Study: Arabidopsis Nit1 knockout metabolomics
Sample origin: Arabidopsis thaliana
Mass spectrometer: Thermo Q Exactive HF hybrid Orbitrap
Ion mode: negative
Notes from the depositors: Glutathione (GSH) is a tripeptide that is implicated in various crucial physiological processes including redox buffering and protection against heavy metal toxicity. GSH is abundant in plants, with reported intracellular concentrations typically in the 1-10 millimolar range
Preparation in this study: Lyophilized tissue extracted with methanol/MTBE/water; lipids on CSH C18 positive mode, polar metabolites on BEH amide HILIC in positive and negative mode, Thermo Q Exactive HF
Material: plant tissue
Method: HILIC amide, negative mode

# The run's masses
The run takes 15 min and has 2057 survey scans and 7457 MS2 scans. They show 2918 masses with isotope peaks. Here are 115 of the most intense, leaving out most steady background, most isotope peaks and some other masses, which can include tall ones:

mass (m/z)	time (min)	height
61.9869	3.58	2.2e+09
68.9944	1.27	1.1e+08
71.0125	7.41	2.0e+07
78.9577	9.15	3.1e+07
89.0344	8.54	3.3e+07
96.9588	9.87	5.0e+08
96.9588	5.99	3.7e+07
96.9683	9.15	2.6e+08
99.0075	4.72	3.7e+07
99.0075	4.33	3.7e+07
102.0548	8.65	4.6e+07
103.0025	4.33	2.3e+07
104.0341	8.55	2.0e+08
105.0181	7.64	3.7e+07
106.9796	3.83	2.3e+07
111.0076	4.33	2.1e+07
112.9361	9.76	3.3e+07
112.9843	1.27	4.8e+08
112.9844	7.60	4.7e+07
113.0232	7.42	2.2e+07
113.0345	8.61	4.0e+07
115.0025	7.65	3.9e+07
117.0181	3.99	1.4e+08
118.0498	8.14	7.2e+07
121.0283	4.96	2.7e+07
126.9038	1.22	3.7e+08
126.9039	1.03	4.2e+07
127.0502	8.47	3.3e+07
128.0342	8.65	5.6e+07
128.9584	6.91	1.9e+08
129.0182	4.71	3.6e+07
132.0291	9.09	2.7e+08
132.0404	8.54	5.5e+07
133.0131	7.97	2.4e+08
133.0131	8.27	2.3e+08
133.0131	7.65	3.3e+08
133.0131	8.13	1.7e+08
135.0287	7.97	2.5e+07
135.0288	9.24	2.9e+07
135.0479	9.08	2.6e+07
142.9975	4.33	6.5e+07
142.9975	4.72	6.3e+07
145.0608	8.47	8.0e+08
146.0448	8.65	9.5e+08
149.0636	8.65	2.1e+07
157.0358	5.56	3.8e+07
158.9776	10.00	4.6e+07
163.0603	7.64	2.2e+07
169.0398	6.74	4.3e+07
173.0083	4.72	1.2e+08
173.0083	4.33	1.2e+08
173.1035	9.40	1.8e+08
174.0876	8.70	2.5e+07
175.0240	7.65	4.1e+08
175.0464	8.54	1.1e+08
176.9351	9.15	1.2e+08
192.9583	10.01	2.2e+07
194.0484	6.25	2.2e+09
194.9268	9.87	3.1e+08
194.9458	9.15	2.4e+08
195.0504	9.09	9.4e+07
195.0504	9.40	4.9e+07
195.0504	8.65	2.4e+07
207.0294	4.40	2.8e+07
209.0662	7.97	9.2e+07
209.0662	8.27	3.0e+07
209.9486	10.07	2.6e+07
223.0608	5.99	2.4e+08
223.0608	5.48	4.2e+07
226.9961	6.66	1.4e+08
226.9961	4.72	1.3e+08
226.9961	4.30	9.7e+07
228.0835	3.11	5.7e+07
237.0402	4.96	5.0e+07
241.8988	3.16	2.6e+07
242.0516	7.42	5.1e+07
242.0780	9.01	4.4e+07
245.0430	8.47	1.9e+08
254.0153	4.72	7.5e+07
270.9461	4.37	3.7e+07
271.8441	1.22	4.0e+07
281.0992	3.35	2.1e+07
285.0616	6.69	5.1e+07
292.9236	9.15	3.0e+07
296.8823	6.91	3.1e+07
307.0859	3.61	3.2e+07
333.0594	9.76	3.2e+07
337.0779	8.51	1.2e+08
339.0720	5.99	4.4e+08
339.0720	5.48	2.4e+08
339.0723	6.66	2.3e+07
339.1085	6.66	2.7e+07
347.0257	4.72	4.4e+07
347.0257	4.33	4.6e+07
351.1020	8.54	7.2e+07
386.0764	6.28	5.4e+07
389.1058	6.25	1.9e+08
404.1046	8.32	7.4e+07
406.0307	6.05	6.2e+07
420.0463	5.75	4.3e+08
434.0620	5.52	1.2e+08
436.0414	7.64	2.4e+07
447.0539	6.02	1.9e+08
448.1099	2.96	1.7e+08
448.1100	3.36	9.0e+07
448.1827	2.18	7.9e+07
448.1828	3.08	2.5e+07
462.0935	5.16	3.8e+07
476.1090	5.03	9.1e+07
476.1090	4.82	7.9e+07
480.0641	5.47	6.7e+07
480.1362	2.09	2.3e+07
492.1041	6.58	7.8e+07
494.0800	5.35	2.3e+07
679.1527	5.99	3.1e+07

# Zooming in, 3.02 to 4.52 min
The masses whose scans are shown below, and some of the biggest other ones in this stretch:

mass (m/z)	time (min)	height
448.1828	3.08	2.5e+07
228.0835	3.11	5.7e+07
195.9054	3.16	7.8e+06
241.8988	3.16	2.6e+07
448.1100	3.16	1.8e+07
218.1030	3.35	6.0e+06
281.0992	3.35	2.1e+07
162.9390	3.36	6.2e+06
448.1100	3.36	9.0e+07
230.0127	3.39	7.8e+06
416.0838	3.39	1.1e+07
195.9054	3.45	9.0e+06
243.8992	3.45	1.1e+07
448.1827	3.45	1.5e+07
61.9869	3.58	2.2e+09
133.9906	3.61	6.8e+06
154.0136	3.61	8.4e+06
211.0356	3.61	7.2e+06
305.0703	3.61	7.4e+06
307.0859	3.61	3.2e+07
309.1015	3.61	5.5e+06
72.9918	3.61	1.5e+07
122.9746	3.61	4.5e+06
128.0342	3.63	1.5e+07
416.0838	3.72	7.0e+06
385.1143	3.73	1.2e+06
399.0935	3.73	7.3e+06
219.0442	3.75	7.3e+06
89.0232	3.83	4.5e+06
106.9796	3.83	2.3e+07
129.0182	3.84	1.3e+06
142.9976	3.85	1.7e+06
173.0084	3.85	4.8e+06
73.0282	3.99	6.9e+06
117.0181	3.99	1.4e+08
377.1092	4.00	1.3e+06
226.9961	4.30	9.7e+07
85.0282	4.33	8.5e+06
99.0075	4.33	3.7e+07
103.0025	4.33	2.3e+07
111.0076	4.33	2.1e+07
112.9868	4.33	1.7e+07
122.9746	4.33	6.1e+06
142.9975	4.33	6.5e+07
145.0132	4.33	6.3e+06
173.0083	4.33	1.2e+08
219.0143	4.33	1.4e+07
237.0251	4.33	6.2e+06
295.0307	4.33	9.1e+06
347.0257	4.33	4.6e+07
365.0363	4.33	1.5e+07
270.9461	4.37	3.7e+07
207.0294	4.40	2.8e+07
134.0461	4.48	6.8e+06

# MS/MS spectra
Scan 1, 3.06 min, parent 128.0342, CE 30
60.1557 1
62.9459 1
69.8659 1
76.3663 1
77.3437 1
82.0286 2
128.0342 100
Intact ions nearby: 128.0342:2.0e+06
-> Composition C5H6NO3-; not identified further. This scan alone may not settle the call.

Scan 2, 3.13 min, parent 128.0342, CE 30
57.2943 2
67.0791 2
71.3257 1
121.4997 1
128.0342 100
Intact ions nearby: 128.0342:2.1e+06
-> Ion formula probably C5H6NO3-. This scan alone may not settle the call.

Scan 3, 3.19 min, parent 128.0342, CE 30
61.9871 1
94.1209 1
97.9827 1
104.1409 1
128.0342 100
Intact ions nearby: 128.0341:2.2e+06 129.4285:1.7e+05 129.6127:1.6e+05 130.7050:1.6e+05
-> Ion formula probably C5H6NO3-. This scan alone may not settle the call.

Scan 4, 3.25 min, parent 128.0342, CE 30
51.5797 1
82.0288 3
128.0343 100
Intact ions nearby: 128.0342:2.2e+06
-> Composition C5H6NO3-; not identified further. This scan alone may not settle the call.
Fragment ions: 128.0343 precursor | 82.0288 C4H4NO- (loss of CH2O2)

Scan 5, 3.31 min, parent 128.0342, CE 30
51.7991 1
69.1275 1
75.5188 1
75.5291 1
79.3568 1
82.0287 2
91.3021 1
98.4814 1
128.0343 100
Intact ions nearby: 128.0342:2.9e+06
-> Ion formula probably C5H6NO3-. This scan alone may not settle the call.

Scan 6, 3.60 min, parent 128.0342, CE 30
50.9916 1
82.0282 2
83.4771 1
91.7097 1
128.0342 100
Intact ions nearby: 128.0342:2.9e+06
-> Composition C5H6NO3-; not identified further. This scan alone may not settle the call.

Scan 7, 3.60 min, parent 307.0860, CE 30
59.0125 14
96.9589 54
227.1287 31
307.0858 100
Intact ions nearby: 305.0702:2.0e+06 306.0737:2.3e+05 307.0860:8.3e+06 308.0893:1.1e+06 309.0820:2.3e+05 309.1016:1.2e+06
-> Precursor loses SO3 to 227.1287. Small ions: 59.0125 C2H3O2-. No formula scored well. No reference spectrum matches.

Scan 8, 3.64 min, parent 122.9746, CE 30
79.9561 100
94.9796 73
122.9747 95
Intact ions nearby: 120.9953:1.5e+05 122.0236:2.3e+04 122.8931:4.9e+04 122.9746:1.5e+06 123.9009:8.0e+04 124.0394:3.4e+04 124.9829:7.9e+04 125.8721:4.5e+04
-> Ion C2H3O4S-, likely [M-H]- of C2H4O4S; structure open. Likely class: Organic sulfonic acids and derivatives.
Fragment ions: 122.9747 precursor | 94.9796 CH3O3S- (loss of CO)
Chance of each structure for C2H4O4S [M-H]-: 39% Sulfoacetaldehyde, O=CCS(=O)(=O)O | 4% oxirane-2-sulfonic acid, O=S(=O)(O)C1CO1 | 57% none of these

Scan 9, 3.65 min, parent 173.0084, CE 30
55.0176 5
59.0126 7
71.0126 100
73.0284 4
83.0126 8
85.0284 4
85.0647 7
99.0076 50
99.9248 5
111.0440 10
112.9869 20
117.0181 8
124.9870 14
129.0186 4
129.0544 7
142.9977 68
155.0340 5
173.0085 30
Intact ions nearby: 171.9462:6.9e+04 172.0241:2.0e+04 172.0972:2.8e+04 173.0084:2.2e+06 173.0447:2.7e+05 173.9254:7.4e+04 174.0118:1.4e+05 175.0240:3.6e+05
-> Neutral formula C6H6O6 ([M-H]-); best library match Dehydroascorbic acid, SMILES O=C1OC(C(O)CO)C(=O)C1=O. Compound class: Organoheterocyclic compounds / Lactones.
Fragment ions: 173.0085 precursor | 142.9977 C5H3O5- (loss of CH2O) | 129.0186 C5H5O4- (loss of CO2) | 112.9869 C4HO4- (loss of C2H4O2) | 99.0076 C4H3O3- (loss of C2H2O3) | 85.0284 C4H5O2- (loss of C2O4) | 83.0126 C4H3O2- (loss of C2H2O4) | 73.0284 C3H5O2- (loss of C3O4) | 71.0126 C3H3O2- | 59.0126 C2H3O2- acetate or sugar cross-ring ion | 55.0176 C3H3O-

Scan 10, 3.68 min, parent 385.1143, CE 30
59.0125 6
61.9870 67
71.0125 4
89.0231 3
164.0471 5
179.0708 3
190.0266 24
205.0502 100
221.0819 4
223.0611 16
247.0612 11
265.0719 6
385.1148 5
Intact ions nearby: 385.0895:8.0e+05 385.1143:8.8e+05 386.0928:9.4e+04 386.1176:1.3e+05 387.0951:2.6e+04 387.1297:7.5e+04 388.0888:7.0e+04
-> Composition C17H21O10-; not identified further. Likely class: Cinnamic acids and derivatives.
Fragment ions: 385.1148 precursor | 205.0502 C11H9O4- | 190.0266 C10H6O4-• | 71.0125 C3H3O2- | 59.0125 C2H3O2-

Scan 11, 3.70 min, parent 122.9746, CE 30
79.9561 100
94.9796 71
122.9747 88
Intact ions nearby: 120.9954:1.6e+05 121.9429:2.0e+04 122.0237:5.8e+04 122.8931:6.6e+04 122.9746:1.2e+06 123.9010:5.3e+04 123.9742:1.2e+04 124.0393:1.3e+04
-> Ion C2H3O4S-, likely [M-H]- of C2H4O4S; structure open. Likely class: Organic sulfonic acids and derivatives.
Fragment ions: 122.9747 precursor | 94.9796 CH3O3S- (loss of CO)
Chance of each structure for C2H4O4S [M-H]-: 39% Sulfoacetaldehyde, O=CCS(=O)(=O)O | 4% oxirane-2-sulfonic acid, O=S(=O)(O)C1CO1 | 57% none of these

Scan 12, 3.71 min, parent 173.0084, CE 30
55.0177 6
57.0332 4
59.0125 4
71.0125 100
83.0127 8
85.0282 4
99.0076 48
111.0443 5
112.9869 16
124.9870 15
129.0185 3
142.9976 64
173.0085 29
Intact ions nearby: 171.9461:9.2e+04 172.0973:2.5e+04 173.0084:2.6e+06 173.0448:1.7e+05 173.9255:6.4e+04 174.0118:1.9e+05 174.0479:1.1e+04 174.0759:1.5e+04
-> Neutral formula C6H6O6 ([M-H]-); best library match Dehydroascorbic acid, SMILES O=C1OC(C(O)CO)C(=O)C1=O. Compound class: Lactones.
Fragment ions: 173.0085 precursor | 142.9976 C5H3O5- (loss of CH2O) | 129.0185 C5H5O4- (loss of CO2) | 112.9869 C4HO4- (loss of C2H4O2) | 99.0076 C4H3O3- (loss of C2H2O3) | 85.0282 C4H5O2- (loss of C2O4) | 83.0127 C4H3O2- (loss of C2H2O4) | 71.0125 C3H3O2- | 59.0125 C2H3O2- acetate or sugar cross-ring ion | 57.0332 C3H5O- | 55.0177 C3H3O-

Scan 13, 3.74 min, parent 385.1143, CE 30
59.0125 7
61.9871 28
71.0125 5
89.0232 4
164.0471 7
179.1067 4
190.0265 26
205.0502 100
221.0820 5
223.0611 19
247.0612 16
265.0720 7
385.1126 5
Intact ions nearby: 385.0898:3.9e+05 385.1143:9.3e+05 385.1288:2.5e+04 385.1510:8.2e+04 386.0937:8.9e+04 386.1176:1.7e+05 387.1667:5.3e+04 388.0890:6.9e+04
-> Composition C17H21O10-; not identified further. Likely class: Cinnamic acids and derivatives.
Fragment ions: 385.1126 precursor | 205.0502 C11H9O4- | 190.0265 C10H6O4-• | 89.0232 C3H5O3- | 71.0125 C3H3O2- | 59.0125 C2H3O2-

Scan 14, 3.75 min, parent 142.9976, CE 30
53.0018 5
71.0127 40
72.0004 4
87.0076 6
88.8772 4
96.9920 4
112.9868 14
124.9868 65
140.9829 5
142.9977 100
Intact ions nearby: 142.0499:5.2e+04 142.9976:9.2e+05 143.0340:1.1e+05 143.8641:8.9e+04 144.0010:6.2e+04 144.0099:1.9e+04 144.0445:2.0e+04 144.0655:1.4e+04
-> Composition C5H3O5-; not identified further.
Fragment ions: 142.9977 precursor | 112.9868 C4HO4- (loss of CH2O) | 96.9920 C4HO3- (loss of CH2O2) | 87.0076 C3H3O3- (loss of C2O2) | 71.0127 C3H3O2- (loss of C2O3) | 53.0018 C3HO- (loss of C2H2O4)

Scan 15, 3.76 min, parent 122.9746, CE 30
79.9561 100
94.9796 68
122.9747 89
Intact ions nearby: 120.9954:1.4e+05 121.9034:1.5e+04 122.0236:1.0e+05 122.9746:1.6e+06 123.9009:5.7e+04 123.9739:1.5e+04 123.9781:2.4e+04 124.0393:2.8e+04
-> Ion C2H3O4S-, likely [M-H]- of C2H4O4S; structure open. Likely class: Organic sulfonic acids and derivatives.
Fragment ions: 122.9747 precursor | 94.9796 CH3O3S- (loss of CO)
Chance of each structure for C2H4O4S [M-H]-: 48% Sulfoacetaldehyde, O=CCS(=O)(=O)O | 4% oxirane-2-sulfonic acid, O=S(=O)(O)C1CO1 | 48% none of these

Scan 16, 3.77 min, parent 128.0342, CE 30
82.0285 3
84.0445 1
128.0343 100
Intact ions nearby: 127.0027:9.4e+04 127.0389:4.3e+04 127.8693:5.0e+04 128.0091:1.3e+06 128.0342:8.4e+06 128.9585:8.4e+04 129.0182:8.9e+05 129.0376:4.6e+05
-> Composition C5H6NO3-; not identified further. Likely class: Carboxylic acids and derivatives.
Fragment ions: 128.0343 precursor | 84.0445 C4H6NO- (loss of CO2) | 82.0285 C4H4NO- (loss of CH2O2)

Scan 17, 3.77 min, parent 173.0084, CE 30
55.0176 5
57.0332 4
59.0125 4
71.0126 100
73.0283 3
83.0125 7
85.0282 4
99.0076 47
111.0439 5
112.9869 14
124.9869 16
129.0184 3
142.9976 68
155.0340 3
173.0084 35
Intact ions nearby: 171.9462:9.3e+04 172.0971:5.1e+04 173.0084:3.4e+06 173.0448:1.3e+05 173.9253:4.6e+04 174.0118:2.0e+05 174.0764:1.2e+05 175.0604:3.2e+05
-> Dehydroascorbic acid, C6H6O6, [M-H]-, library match (level 2). SMILES O=C1OC(C(O)CO)C(=O)C1=O. Compound class: Organoheterocyclic compounds / Lactones.
Fragment ions: 173.0084 precursor | 142.9976 C5H3O5- (loss of CH2O) | 129.0184 C5H5O4- (loss of CO2) | 112.9869 C4HO4- (loss of C2H4O2) | 99.0076 C4H3O3- (loss of C2H2O3) | 85.0282 C4H5O2- (loss of C2O4) | 83.0125 C4H3O2- (loss of C2H2O4) | 73.0283 C3H5O2- (loss of C3O4) | 71.0126 C3H3O2- | 59.0125 C2H3O2- acetate or sugar cross-ring ion | 57.0332 C3H5O- | 55.0176 C3H3O-

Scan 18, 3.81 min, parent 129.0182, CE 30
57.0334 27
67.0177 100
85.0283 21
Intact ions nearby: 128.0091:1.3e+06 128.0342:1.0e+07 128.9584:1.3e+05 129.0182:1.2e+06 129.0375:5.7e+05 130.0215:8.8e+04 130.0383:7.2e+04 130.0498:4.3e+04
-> Composition C5H5O4-; not identified further.
Fragment ions: 85.0283 C4H5O2- (loss of CO2) | 67.0177 C4H3O- (loss of CH2O3) | 57.0334 C3H5O- (loss of C2O3)

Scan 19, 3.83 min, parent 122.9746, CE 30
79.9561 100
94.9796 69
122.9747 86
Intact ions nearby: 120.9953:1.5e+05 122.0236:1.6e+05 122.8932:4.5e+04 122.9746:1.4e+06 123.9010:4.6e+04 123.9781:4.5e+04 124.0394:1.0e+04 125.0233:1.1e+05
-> Ion C2H3O4S-, likely [M-H]- of C2H4O4S; structure open. Likely class: Organic sulfonic acids and derivatives.
Fragment ions: 122.9747 precursor | 94.9796 CH3O3S- (loss of CO)
Chance of each structure for C2H4O4S [M-H]-: 39% Sulfoacetaldehyde, O=CCS(=O)(=O)O | 4% oxirane-2-sulfonic acid, O=S(=O)(O)C1CO1 | 57% none of these

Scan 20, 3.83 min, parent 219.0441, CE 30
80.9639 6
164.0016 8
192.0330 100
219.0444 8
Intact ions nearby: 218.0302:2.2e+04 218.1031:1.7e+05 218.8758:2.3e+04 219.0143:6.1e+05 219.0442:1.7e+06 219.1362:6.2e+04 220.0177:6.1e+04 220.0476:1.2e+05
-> Best formula C7H12N2O4S as [M-H]-; not identified further.
Fragment ions: 219.0444 precursor | 192.0330 C6H10NO4S- (loss of HCN) | 164.0016 C4H6NO4S- (loss of C3H5N) | 80.9639 HO3S-

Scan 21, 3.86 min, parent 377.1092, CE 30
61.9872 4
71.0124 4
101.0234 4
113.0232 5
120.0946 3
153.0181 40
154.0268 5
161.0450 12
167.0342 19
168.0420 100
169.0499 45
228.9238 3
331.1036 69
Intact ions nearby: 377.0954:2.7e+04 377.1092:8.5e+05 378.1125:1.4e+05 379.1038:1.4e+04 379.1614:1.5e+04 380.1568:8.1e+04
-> Composition C15H21O11-; not identified further. Likely class: Organooxygen compounds.
Fragment ions: 169.0499 C8H9O4- | 168.0420 C8H8O4-• | 167.0342 C8H7O4- | 161.0450 C6H9O5- | 153.0181 C7H5O4- | 113.0232 C5H5O3- | 101.0234 C4H5O3-

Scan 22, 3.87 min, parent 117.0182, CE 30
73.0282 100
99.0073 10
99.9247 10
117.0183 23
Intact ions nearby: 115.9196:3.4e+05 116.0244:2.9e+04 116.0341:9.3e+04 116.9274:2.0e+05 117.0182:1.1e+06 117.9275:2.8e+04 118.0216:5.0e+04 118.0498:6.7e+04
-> Composition C4H5O4-; not identified further.
Fragment ions: 117.0183 precursor | 99.0073 C4H3O3- (loss of H2O) | 73.0282 C3H5O2- (loss of CO2)

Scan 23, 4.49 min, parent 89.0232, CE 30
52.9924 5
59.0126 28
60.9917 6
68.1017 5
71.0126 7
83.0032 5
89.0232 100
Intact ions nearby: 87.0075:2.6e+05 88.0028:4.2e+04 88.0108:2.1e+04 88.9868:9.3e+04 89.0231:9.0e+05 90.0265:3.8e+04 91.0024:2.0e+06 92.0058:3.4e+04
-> Ion C3H5O3-, likely [M-H]- of C3H6O3; structure open.
Fragment ions: 89.0232 precursor | 71.0126 C3H3O2- (loss of H2O) | 60.9917 CHO3- (loss of C2H4) | 59.0126 C2H3O2- (loss of CH2O)
Chance of each structure for C3H6O3 [M-H]-: 9% oxetane-2,2-diol, OC1(O)CCO1 | 9% cyclopropane-1,1,2-triol, OC1CC1(O)O | 5% 3-(hydroxymethyl)oxiran-2-ol, OCC1OC1O | 77% none of these

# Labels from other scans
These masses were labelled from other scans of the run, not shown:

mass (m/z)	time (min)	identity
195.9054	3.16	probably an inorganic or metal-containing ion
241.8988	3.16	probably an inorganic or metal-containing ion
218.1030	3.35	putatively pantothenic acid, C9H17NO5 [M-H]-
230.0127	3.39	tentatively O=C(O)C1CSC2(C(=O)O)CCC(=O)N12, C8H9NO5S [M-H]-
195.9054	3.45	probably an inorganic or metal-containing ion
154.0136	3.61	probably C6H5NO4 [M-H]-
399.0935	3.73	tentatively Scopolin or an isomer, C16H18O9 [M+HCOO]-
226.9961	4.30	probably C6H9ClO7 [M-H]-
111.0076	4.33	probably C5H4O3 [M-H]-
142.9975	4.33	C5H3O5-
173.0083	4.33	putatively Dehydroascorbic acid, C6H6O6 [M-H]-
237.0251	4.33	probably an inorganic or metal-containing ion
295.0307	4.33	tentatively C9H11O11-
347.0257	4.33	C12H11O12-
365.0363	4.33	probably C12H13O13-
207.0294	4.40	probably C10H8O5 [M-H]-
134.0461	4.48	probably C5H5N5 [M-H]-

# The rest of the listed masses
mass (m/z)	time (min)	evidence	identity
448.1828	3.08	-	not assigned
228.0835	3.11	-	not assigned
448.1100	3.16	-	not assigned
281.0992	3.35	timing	probably [M+NO3]- of the molecule that gives 218.1030 (putatively pantothenic acid)
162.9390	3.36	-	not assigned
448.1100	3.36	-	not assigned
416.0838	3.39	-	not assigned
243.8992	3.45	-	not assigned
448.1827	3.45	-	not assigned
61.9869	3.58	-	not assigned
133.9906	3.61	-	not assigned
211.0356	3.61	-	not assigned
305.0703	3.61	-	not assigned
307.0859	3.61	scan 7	not assigned
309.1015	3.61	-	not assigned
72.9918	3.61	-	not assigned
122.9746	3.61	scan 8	probably C2H4O4S [M-H]-
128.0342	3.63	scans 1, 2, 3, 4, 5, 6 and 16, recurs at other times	probably C5H6NO3- (perhaps background, or a peak's tail)
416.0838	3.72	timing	probably [M+NO3]- of the molecule that gives 399.0935 (tentatively Scopolin or an isomer)
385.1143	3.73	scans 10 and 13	C17H21O10-
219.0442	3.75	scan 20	probably C7H12N2O4S [M-H]-
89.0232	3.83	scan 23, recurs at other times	probably C3H6O3 [M-H]- (perhaps background, or a peak's tail)
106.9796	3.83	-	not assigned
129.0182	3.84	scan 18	C5H5O4-
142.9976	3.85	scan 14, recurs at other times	C5H3O5- (perhaps background, or a peak's tail)
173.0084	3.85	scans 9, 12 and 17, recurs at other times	putatively Dehydroascorbic acid, C6H6O6 [M-H]- (perhaps background, or a peak's tail)
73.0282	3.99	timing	probably an in-source fragment of the molecule that gives 117.0181 (C4H5O4-)
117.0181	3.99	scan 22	C4H5O4-
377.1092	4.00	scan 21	C15H21O11-
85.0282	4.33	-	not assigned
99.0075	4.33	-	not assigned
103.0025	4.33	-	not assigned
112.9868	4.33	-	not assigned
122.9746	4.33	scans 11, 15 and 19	probably C2H4O4S [M-H]-
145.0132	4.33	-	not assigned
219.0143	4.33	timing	probably [M+HCOO]- of the molecule that gives 173.0083 (putatively Dehydroascorbic acid)
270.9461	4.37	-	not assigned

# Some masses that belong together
- At 3.35 min, 2 masses probably come from one molecule, putatively pantothenic acid (C9H17NO5): 218.1030 [M-H]- and 281.0992 [M+NO3]-.
- At 3.73 min, 2 masses probably come from one molecule, tentatively Scopolin or an isomer (C16H18O9): 399.0935 [M+HCOO]- and 416.0838 [M+NO3]-.
- At 4.33 min, 2 masses probably come from one molecule, putatively Dehydroascorbic acid (C6H6O6): 173.0083 [M-H]- and 219.0143 [M+HCOO]-.